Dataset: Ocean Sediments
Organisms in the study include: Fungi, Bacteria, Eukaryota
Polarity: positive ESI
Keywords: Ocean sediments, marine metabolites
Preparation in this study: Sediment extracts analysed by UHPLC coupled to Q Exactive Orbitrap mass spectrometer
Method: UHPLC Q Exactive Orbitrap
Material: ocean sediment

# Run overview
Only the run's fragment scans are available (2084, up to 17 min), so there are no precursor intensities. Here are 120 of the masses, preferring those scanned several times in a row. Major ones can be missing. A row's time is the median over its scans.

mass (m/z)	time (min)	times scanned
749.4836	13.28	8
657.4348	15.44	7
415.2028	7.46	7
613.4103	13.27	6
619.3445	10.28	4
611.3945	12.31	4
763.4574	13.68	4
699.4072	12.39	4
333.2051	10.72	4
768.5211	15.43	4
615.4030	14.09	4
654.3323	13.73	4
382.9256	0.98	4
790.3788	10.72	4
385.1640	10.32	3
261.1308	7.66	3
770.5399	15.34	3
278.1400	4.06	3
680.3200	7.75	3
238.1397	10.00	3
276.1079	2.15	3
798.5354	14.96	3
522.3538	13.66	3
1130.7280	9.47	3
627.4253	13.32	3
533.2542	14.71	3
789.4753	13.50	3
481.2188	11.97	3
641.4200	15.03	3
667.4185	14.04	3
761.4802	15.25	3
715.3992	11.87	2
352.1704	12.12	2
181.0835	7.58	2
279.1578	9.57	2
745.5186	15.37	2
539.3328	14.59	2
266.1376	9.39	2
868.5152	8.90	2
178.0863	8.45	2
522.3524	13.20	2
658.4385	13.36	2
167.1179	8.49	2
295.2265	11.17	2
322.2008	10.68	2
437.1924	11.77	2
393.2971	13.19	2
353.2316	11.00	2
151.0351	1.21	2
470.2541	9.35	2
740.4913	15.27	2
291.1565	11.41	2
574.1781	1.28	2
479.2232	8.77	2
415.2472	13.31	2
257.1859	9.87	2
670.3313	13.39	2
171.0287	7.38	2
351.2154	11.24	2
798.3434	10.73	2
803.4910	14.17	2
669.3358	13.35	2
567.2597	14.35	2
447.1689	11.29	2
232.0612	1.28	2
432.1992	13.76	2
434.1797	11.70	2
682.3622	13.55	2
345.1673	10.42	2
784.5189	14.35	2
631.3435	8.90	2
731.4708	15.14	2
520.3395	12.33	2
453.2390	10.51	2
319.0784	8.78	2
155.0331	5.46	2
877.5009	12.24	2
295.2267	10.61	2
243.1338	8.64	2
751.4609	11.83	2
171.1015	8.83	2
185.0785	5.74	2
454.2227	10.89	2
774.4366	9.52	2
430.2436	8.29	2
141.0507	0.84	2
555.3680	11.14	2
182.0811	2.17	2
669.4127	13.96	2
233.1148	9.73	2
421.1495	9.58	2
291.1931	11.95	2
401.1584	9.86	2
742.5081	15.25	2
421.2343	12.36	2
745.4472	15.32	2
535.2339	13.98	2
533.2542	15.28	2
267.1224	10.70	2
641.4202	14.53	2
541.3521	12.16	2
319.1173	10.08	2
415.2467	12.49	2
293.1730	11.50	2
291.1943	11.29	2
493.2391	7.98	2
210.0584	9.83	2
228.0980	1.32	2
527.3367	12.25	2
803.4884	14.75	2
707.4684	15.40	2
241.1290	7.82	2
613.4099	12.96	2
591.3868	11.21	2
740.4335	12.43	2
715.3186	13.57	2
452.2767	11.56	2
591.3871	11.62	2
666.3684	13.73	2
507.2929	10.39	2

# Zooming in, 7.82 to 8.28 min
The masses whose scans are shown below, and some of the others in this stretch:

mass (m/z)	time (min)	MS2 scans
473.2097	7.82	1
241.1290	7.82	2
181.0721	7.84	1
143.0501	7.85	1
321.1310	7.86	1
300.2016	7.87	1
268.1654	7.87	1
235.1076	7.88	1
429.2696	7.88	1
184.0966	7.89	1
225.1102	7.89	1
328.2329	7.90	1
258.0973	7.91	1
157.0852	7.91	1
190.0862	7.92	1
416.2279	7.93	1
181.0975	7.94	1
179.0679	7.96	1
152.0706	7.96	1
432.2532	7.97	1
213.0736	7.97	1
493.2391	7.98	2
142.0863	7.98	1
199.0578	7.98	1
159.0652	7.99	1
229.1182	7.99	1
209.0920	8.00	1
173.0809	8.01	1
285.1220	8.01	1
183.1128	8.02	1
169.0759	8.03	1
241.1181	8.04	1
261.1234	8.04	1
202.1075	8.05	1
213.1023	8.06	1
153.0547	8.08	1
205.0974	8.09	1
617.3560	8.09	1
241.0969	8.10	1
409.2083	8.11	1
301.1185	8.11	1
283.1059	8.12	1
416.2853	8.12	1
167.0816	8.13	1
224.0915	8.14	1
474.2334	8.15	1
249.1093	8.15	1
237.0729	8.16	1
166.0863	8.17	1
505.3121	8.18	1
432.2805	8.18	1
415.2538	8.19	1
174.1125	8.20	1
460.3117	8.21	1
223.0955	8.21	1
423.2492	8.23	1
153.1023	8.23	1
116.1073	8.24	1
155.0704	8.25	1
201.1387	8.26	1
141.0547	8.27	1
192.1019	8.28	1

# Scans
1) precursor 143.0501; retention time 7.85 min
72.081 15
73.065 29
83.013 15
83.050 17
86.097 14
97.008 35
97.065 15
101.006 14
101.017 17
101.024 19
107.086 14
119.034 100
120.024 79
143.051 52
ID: Neutral losses: C2H6O to 97.008.

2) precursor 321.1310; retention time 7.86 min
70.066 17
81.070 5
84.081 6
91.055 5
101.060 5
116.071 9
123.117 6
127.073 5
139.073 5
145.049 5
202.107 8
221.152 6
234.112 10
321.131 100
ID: Low-mass fragments fit 123.117 C9H15+, 116.071 C5H10NO2+, 101.060 C5H9O2+, 91.055 C7H7+, 84.081 C5H10N+, 81.070 C6H9+, 70.066 C4H8N+. Commonly read as 91.055 (benzyl or tropylium), 84.081 (lysine or pipecolate immonium), 70.066 (proline immonium), though other structures fit.

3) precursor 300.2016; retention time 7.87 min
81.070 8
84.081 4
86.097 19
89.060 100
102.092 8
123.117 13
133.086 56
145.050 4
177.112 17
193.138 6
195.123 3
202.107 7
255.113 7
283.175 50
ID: Best structure, with high confidence: Hexaethylene glycol, OCCOCCOCCOCCOCCOCCO (C12H26O7, [M+NH4]+). Confidence 0.91. Likely class: Organooxygen compounds.
Assigned peaks:
  81.070 = C6H9+
  89.060 = C4H9O2+
  123.117 = C9H15+
  133.086 = C6H13O3+
  145.050 = C6H9O4+
  202.107 = C9H16NO4+
  283.175 = C12H27O7+ (NH3 lost)
Candidates for C12H26O7 [M+NH4]+, with the chance of each:
  Hexaethylene glycol, OCCOCCOCCOCCOCCOCCO, p=0.91
  none of these, p=0.09

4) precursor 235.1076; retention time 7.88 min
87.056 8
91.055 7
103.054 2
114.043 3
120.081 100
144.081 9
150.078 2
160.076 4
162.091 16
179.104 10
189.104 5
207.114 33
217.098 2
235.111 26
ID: [M+H]+ of C12H14N2O3; a weak lead is CYCLO(-PHE-SER), O=C1NC(Cc2ccccc2)C(=O)NC1CO or something close to it. Confidence 0.61. Likely class: Carboxylic acids and derivatives.
Assigned peaks:
  87.056 = C3H7N2O+
  91.055 = C7H7+
  120.081 = C8H10N+
  144.081 = C10H10N+ (C2H5NO3 lost)
  162.091 = C10H12NO+ (C2H3NO2 lost)
  189.104 = C11H13N2O+ (CH2O2 lost)
  207.114 = C11H15N2O2+ (CO lost)
  235.111 = C12H15N2O3+ precursor

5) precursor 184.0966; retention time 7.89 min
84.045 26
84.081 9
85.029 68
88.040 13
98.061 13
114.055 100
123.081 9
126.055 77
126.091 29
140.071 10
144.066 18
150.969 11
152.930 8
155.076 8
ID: Tentative composition C9H14NO3+. Confidence 0.77.
Assigned peaks:
  84.045 = C4H6NO+
  84.081 = C5H10N+
  85.029 = C4H5O2+ (C5H9NO lost)
  88.040 = C3H6NO2+ (C6H8O lost)
  98.061 = C5H8NO+ (C4H6O2 lost)
  114.055 = C5H8NO2+ (C4H6O lost)
  123.081 = C8H11O+ (CH3NO2 lost)
  126.055 = C6H8NO2+ (C3H6O lost)
  126.091 = C7H12NO+ (C2H2O2 lost)
  140.071 = C7H10NO2+ (C2H4O lost)
  144.066 = C6H10NO3+ (C3H4 lost)

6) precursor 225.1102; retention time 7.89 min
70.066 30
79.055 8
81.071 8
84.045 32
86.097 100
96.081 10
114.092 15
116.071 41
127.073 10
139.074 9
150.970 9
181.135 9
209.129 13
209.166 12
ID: Low-mass fragments fit 116.071 C5H10NO2+, 114.092 C6H12NO+, 96.081 C6H10N+, 86.097 C5H12N+, 70.066 C4H8N+. Commonly read as 86.097 (leucine or isoleucine immonium), 70.066 (proline immonium), though other structures fit.

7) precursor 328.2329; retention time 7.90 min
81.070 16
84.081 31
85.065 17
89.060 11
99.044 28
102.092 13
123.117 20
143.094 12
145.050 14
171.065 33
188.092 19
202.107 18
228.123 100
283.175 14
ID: Neutral losses: C2H7N to 283.175. Low-mass fragments fit 123.117 C9H15+, 102.092 C5H12NO+, 99.044 C5H7O2+, 89.060 C4H9O2+, 85.065 C5H9O+, 84.081 C5H10N+, 81.070 C6H9+. Commonly read as 84.081 (lysine or pipecolate immonium), though other structures fit.

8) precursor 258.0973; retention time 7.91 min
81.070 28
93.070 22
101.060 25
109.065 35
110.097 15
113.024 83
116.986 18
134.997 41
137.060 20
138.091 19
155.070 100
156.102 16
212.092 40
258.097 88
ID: Tentative composition C11H16NO6+. Confidence 0.77.
Assigned peaks:
  81.070 = C6H9+
  93.070 = C7H9+
  101.060 = C5H9O2+
  109.065 = C7H9O+
  110.097 = C7H12N+
  113.024 = C5H5O3+
  137.060 = C8H9O2+
  138.091 = C8H12NO+
  155.070 = C8H11O3+
  156.102 = C8H14NO2+
  212.092 = C10H14NO4+ (CH2O2 lost)
  258.097 = C11H16NO6+ precursor

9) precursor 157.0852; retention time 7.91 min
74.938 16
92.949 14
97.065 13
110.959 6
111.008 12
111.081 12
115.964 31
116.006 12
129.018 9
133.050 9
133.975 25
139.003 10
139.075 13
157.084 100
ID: Neutral losses: H2O to 139.075, CH2O2 to 111.081, C2H4O2 to 97.065. Low-mass fragments fit 111.081 C7H11O+, 97.065 C6H9O+.

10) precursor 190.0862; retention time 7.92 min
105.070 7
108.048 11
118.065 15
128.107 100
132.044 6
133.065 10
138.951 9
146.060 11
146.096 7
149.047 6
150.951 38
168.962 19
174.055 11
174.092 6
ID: Tentative composition C11H12NO2+. Some main peaks are unassigned, so the spectrum may be mixed.

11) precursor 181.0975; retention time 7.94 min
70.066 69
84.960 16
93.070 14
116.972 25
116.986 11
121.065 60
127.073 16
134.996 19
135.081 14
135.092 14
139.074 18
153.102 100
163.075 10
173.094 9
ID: Candidate ion formulas, none certain: C9H13N2O2+ 0.85. Under C9H13N2O2+: peaks explained: 153.102 C8H13N2O+, 135.092 C8H11N2+, 121.065 C8H9O+, 93.070 C7H9+, 70.066 C4H8N+. Neutral losses: CO to 153.102, CH2O2 to 135.092.

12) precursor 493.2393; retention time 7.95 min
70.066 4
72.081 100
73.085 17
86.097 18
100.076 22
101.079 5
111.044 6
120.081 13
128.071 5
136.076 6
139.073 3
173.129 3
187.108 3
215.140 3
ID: Low-mass fragments fit 136.076 C8H10NO+, 120.081 C8H10N+, 111.044 C6H7O2+, 100.076 C5H10NO+, 86.097 C5H12N+. Commonly read as 86.097 (leucine or isoleucine immonium), though other structures fit.

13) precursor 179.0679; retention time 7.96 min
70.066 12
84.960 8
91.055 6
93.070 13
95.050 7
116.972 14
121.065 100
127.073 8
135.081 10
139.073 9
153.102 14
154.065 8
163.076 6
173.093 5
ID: Low-mass fragments fit 95.050 C6H7O+, 93.070 C7H9+.

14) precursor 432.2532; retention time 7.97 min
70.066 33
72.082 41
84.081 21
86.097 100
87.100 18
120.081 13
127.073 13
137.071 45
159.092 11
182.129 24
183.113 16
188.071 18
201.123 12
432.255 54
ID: Low-mass fragments fit 159.092 C10H11N2+, 137.071 C7H9N2O+, 120.081 C8H10N+, 86.097 C5H12N+, 84.081 C5H10N+, 70.066 C4H8N+. Commonly read as 86.097 (leucine or isoleucine immonium), 84.081 (lysine or pipecolate immonium), 70.066 (proline immonium), though other structures fit.

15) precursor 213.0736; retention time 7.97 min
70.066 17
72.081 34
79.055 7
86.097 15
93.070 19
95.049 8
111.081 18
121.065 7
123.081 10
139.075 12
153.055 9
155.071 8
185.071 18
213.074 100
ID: Neutral losses: C2H2O3 to 139.075. Low-mass fragments fit 111.081 C7H11O+, 70.066 C4H8N+. Commonly read as 70.066 (proline immonium), though other structures fit.

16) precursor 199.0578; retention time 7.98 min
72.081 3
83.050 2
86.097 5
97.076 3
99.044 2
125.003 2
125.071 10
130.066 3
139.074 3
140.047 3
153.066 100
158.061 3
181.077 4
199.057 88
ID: Low-mass fragments fit 153.066 C7H9N2O2+, 125.071 C6H9N2O+.

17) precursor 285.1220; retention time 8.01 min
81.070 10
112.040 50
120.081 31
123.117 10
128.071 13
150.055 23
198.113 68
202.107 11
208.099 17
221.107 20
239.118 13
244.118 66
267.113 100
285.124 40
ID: C16H17N2O3+; most likely C16H16N2O3 as [M+H]+. No structure assigned. Confidence 0.73.
Assigned peaks:
  81.070 = C6H9+
  112.040 = C5H6NO2+
  120.081 = C8H10N+
  128.071 = C6H10NO2+
  150.055 = C8H8NO2+
  208.099 = C14H12N2+•
  221.107 = C15H13N2+ (CH2O2 + H2O lost)
  239.118 = C15H15N2O+ (CH2O2 lost)
  267.113 = C16H15N2O2+ (H2O lost)
  285.124 = C16H17N2O3+ precursor

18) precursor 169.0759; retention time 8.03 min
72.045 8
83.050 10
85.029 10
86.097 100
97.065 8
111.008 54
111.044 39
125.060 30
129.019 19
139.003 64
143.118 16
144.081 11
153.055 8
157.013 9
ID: Tentative composition C11H9N2+. May be an in-source fragment. Some main peaks are unassigned, so the spectrum may be mixed.

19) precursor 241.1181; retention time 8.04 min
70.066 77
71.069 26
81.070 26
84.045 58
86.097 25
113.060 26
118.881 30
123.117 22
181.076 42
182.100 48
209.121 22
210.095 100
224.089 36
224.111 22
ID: Tentative composition C11H17N2O4+. This scan alone may not settle the call. Confidence 0.76.
Assigned peaks:
  70.066 = C4H8N+
  81.070 = C6H9+
  84.045 = C4H6NO+
  86.097 = C5H12N+
  113.060 = C6H9O2+
  123.117 = C9H15+

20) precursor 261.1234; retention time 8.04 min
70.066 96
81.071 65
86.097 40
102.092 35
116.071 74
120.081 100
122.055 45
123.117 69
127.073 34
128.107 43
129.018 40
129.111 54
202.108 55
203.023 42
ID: C14H17N2O3+; most likely C14H16N2O3 as [M+H]+. No structure assigned.

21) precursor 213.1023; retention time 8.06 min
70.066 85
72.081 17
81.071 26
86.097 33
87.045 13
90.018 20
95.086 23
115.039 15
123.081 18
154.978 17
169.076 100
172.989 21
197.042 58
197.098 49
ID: C13H13N2O+; most likely C13H12N2O as [M+H]+. No structure assigned.

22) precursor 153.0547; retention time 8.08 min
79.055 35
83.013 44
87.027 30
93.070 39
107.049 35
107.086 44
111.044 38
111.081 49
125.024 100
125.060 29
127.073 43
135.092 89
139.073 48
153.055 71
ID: Composition C8H9O3+; not identified further.

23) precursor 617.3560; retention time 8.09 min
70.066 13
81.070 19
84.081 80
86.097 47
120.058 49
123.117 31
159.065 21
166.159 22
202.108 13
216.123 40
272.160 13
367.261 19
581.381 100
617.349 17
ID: Neutral losses: HCl to 581.381. Low-mass fragments fit 166.159 C11H20N+, 159.065 C7H11O4+, 123.117 C9H15+, 86.097 C5H12N+, 84.081 C5H10N+, 81.070 C6H9+, 70.066 C4H8N+. Commonly read as 86.097 (leucine or isoleucine immonium), 84.081 (lysine or pipecolate immonium), though other structures fit.

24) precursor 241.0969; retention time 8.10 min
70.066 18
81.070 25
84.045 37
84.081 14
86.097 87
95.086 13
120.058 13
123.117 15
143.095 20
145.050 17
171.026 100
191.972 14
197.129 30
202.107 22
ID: Low-mass fragments fit 95.086 C7H11+, 86.097 C5H12N+, 84.081 C5H10N+, 84.045 C4H6NO+, 81.070 C6H9+, 70.066 C4H8N+. Commonly read as 86.097 (leucine or isoleucine immonium), 84.045 (glutamate or glutamine fragment), 70.066 (proline immonium), though other structures fit.

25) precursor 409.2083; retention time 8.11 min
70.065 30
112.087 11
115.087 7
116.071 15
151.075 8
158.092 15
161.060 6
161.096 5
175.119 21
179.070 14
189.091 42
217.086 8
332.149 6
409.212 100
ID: Candidate ion formulas, none certain: C19H29N4O6+ 0.53. The first would be C19H28N4O6 as [M+H]+. Under C19H29N4O6+: fragment formulas: 217.086 C13H13O3+, 189.091 C12H13O2+, 179.070 C10H11O3+, 175.119 C6H15N4O2+, 161.096 C11H13O+, 161.060 C10H9O2+, 158.092 C6H12N3O2+, 151.075 C9H11O2+, 116.071 C5H10NO2+, 115.087 C5H11N2O+, 112.087 C5H10N3+, 70.065 C4H8N+.

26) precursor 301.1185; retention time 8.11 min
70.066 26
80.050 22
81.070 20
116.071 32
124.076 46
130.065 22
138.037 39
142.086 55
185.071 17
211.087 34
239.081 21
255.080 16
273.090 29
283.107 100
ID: Tentative composition C16H17N2O4+. Confidence 0.51.
Assigned peaks:
  70.066 = C4H8N+
  80.050 = C5H6N+
  81.070 = C6H9+
  116.071 = C5H10NO2+
  124.076 = C7H10NO+
  130.065 = C9H8N+
  142.086 = C7H12NO2+
  185.071 = C11H9N2O+
  211.087 = C13H11N2O+ (C3H6O3 lost)
  239.081 = C14H11N2O2+ (C2H6O2 lost)
Candidates for C16H16N2O4 [M+H]+, with the chance of each:
  3,4,5-trihydroxy-1-(9H-pyrido[3,4-b]indol-1-yl)pentan-1-one, O=C(CC(O)C(O)CO)c1nccc2c1[nH]c1ccccc12, p=0.18
  none of these, p=0.82

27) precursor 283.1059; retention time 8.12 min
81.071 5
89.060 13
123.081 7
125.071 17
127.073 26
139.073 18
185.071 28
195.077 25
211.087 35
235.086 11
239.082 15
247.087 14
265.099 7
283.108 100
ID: Appears at about the same time as scan 20, and together they fit one molecule, C14H16N2O3, as [M+H]+ there and [M+Na]+ here. The ion is then C14H16N2NaO3+.
Assigned peaks:
  81.071 = C6H9+
  123.081 = C8H11O+
  125.071 = C6H9N2O+
  139.073 = C6H12NaO2+
  185.071 = C11H9N2O+ (C3H7NaO2 lost)
  195.077 = C9H11N2O3+ (C5H5Na lost)
  211.087 = C13H11N2O+
  283.108 = C14H16N2NaO3+ precursor
Candidates for C14H16N2O3 [M+Na]+, with the chance of each:
  cyclo(tyrosyl-prolyl), O=C1NC(Cc2ccc(O)cc2)C(=O)N2CCCC12, p=0.14
  cyclo(Phe-4-Hyp), O=C1C(Cc2ccccc2)N=C(O)C2CC(O)CN12, p=0.04
  none of these, p=0.82

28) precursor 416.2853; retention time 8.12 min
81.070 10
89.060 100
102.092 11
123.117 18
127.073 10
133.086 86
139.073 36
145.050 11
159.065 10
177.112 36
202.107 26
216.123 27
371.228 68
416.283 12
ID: Tentative composition C18H42NO9+. This scan alone may not settle the call. Confidence 0.82.
Assigned peaks:
  81.070 = C6H9+
  89.060 = C4H9O2+
  123.117 = C9H15+
  133.086 = C6H13O3+
  145.050 = C6H9O4+
  159.065 = C7H11O4+
  177.112 = C8H17O4+
  202.107 = C9H16NO4+
  216.123 = C10H18NO4+
  371.228 = C16H35O9+ (C2H7N lost)
  416.283 = C18H42NO9+ precursor

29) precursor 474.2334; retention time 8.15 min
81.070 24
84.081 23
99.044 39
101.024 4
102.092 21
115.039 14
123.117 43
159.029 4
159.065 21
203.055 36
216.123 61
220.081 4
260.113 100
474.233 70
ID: Tentative composition C22H36NO10+. Confidence 0.70.
Assigned peaks:
  81.070 = C6H9+
  84.081 = C5H10N+
  99.044 = C5H7O2+
  101.024 = C4H5O3+
  102.092 = C5H12NO+
  115.039 = C5H7O3+
  123.117 = C9H15+
  159.065 = C7H11O4+
  203.055 = C8H11O6+
  216.123 = C10H18NO4+
  220.081 = C8H14NO6+
  260.113 = C11H18NO6+
  474.233 = C22H36NO10+ precursor

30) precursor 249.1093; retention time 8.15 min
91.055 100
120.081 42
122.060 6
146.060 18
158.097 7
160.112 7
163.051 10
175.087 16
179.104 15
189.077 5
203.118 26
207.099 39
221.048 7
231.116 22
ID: Neutral losses: C2H2O to 207.099. Low-mass fragments fit 91.055 C7H7+. Commonly read as 91.055 (benzyl or tropylium), though other structures fit.

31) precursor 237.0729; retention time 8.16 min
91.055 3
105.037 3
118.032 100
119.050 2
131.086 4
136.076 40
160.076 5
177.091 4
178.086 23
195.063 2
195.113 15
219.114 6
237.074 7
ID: Low-mass fragments fit 160.076 C10H10NO+.

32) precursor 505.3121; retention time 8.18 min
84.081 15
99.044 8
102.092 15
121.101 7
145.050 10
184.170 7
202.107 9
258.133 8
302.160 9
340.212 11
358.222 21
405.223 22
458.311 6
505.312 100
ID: Low-mass fragments fit 121.101 C9H13+, 102.092 C5H12NO+, 99.044 C5H7O2+, 84.081 C5H10N+. Commonly read as 84.081 (lysine or pipecolate immonium), though other structures fit.

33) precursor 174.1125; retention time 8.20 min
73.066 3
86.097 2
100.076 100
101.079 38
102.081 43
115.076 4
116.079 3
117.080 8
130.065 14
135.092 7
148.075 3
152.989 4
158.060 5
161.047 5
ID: C8H16NO3+; most likely C8H15NO3 as [M+H]+. No structure assigned. Confidence 0.78.
Assigned peaks:
  100.076 = C5H10NO+ (C3H6O2 lost)

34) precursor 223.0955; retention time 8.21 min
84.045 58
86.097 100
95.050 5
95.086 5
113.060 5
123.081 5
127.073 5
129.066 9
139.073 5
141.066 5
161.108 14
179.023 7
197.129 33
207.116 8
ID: Low-mass fragments fit 129.066 C5H9N2O2+, 123.081 C8H11O+, 113.060 C6H9O2+, 86.097 C5H12N+, 84.045 C4H6NO+. Commonly read as 86.097 (leucine or isoleucine immonium), 84.045 (glutamate or glutamine fragment), though other structures fit.

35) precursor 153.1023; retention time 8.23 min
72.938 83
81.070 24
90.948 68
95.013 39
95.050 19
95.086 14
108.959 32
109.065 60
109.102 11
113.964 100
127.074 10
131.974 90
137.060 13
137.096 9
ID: Tentative composition C8H13N2O+. This spectrum alone may not be enough to confirm it. Some main peaks are unassigned, so the spectrum may be mixed.

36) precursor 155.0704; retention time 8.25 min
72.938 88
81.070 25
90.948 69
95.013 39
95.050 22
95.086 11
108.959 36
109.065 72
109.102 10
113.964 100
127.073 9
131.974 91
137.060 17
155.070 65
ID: Composition C8H11O3+; not identified further. Some main peaks are unassigned, so the spectrum may be mixed.

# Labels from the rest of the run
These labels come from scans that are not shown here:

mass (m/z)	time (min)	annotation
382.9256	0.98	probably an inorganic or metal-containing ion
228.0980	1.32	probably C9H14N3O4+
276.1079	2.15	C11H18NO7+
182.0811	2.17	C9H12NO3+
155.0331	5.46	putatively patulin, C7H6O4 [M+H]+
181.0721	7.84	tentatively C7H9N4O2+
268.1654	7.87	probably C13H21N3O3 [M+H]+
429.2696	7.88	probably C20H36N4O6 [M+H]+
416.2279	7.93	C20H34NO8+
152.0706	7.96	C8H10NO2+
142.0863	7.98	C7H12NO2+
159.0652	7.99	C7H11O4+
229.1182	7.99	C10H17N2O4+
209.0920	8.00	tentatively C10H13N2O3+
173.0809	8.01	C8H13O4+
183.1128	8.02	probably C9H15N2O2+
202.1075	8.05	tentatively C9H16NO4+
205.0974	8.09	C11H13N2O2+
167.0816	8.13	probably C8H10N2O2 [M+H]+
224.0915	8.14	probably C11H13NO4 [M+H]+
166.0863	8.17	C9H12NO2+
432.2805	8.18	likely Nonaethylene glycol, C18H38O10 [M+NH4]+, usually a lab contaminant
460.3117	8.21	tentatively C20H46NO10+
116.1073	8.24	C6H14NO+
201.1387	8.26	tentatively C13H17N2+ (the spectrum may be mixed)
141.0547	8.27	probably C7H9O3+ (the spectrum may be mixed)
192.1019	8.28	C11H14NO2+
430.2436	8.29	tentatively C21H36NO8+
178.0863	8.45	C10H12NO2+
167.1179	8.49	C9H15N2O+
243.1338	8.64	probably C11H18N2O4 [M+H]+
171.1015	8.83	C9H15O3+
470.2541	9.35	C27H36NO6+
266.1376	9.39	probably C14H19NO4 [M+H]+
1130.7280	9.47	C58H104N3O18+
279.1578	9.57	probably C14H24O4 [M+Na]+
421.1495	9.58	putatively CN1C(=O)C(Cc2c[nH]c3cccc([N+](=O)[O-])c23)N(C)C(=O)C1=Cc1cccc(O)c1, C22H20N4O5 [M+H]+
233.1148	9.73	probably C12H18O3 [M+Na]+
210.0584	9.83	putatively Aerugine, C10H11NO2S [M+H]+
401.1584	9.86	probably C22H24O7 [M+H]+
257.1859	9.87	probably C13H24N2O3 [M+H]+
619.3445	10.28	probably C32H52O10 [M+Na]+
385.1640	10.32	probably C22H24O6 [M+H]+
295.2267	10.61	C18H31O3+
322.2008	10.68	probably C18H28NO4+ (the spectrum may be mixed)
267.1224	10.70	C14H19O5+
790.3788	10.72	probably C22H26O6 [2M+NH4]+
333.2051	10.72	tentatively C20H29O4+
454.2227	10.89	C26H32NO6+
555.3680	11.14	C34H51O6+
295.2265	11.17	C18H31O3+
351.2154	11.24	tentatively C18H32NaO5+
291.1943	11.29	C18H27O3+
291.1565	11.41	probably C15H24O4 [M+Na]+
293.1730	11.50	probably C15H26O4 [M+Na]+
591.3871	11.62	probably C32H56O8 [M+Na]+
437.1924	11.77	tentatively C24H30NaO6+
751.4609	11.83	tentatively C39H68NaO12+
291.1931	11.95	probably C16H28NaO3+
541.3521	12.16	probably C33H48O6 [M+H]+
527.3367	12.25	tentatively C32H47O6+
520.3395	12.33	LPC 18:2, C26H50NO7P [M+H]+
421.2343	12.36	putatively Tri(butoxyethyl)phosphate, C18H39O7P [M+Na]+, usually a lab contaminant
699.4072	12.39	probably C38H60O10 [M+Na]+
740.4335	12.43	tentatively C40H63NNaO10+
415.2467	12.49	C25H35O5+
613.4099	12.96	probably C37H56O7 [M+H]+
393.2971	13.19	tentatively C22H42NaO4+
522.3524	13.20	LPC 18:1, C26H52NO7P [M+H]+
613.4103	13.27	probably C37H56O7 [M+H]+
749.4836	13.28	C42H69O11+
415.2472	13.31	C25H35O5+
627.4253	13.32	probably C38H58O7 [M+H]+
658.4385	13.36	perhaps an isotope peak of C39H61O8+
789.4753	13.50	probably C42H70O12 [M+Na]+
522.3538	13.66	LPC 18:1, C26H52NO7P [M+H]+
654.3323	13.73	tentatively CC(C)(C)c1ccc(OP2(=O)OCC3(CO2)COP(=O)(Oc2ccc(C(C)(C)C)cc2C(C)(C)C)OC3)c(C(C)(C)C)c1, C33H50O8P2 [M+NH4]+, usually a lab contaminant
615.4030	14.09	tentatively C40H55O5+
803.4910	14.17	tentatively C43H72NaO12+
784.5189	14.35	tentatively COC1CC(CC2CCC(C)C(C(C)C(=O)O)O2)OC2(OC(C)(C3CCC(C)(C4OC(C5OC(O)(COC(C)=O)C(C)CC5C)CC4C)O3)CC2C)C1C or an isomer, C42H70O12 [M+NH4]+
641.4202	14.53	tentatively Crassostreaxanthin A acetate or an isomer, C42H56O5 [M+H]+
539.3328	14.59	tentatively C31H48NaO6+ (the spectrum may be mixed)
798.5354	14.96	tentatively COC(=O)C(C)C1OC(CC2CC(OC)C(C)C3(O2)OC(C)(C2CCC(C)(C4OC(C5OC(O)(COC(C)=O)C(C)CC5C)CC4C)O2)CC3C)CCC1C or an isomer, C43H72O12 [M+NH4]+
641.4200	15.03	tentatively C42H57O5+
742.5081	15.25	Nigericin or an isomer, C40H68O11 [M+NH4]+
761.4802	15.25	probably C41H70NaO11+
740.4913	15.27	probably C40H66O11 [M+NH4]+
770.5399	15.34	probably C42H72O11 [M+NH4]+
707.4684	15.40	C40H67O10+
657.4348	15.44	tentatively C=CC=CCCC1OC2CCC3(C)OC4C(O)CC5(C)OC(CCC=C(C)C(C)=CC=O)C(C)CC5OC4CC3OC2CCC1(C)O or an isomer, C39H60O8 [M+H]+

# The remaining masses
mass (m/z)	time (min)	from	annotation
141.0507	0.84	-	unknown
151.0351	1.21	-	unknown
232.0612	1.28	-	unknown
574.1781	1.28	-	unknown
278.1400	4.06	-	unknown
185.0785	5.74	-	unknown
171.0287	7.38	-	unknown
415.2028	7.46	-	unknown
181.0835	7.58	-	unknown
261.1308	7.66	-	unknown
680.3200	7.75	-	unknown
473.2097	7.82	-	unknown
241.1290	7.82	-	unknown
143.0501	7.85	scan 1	unknown
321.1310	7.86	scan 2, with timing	probably [M+K]+ of the molecule that gives 300.2016 (Hexaethylene glycol), usually a lab contaminant
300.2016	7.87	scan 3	Hexaethylene glycol, C12H26O7 [M+NH4]+, usually a lab contaminant
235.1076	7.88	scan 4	tentatively CYCLO(-PHE-SER) or an isomer, C12H14N2O3 [M+H]+
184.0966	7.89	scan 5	tentatively C9H14NO3+
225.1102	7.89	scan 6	unknown
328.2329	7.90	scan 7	unknown
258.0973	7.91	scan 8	tentatively C11H16NO6+
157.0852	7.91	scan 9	unknown
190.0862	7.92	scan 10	tentatively C11H12NO2+ (the spectrum may be mixed)
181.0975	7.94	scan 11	unknown
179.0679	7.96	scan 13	unknown
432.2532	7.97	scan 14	unknown
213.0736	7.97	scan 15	unknown
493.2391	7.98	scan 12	unknown
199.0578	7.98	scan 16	unknown
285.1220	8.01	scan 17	probably C16H16N2O3 [M+H]+
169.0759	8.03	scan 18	tentatively C11H9N2+ (the spectrum may be mixed)
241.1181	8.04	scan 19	tentatively C11H17N2O4+
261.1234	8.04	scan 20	probably C14H16N2O3 [M+H]+
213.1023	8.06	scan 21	probably C13H12N2O [M+H]+
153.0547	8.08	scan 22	probably C8H9O3+
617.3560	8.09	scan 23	unknown
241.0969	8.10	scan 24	unknown
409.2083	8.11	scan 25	unknown
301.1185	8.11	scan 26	tentatively C16H17N2O4+
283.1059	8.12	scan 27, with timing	probably [M+Na]+ of the molecule that gives 261.1234 (C14H16N2O3)
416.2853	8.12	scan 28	tentatively C18H42NO9+
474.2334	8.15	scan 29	tentatively C22H36NO10+
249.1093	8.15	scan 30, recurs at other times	unknown (perhaps background, or a peak's tail)
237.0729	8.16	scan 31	unknown
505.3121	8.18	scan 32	unknown
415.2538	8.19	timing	probably [M+H]+ of the molecule that gives 432.2805 (likely Nonaethylene glycol), usually a lab contaminant
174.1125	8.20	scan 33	probably C8H15NO3 [M+H]+
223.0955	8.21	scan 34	unknown
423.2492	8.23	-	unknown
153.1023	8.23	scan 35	tentatively C8H13N2O+ (the spectrum may be mixed)
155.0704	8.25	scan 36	probably C8H11O3+ (the spectrum may be mixed)
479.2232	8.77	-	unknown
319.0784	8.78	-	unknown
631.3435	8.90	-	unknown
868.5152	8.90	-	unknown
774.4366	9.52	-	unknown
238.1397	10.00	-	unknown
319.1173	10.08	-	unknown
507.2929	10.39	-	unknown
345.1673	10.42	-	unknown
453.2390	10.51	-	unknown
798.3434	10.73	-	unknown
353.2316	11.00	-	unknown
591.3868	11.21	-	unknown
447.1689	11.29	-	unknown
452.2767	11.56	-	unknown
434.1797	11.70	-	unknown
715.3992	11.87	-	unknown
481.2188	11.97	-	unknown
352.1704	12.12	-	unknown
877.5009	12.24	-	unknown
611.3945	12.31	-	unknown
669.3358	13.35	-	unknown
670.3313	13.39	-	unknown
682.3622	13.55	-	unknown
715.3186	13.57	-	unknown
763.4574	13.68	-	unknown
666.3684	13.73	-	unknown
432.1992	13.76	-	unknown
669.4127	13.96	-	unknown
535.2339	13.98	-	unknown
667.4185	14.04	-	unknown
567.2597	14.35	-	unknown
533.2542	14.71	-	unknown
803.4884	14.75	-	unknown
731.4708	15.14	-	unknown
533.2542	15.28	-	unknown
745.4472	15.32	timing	probably [M+Na]+ of the molecule that gives 740.4913 (C40H66O11)
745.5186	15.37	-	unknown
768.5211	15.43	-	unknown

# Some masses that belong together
- At 7.87 min, 2 masses probably come from one molecule, Hexaethylene glycol (C12H26O7), usually a lab contaminant: 300.2016 [M+NH4]+ and 321.1310 [M+K]+.
- At 8.04 min, 2 masses probably come from one molecule, C14H16N2O3: 261.1234 [M+H]+ and 283.1059 [M+Na]+.
- At 8.18 min, 2 masses probably come from one molecule, likely Nonaethylene glycol (C18H38O10), usually a lab contaminant: 432.2805 [M+NH4]+ and 415.2538 [M+H]+.
- At 15.27 min, 2 masses probably come from one molecule, C40H66O11: 740.4913 [M+NH4]+ and 745.4472 [M+Na]+.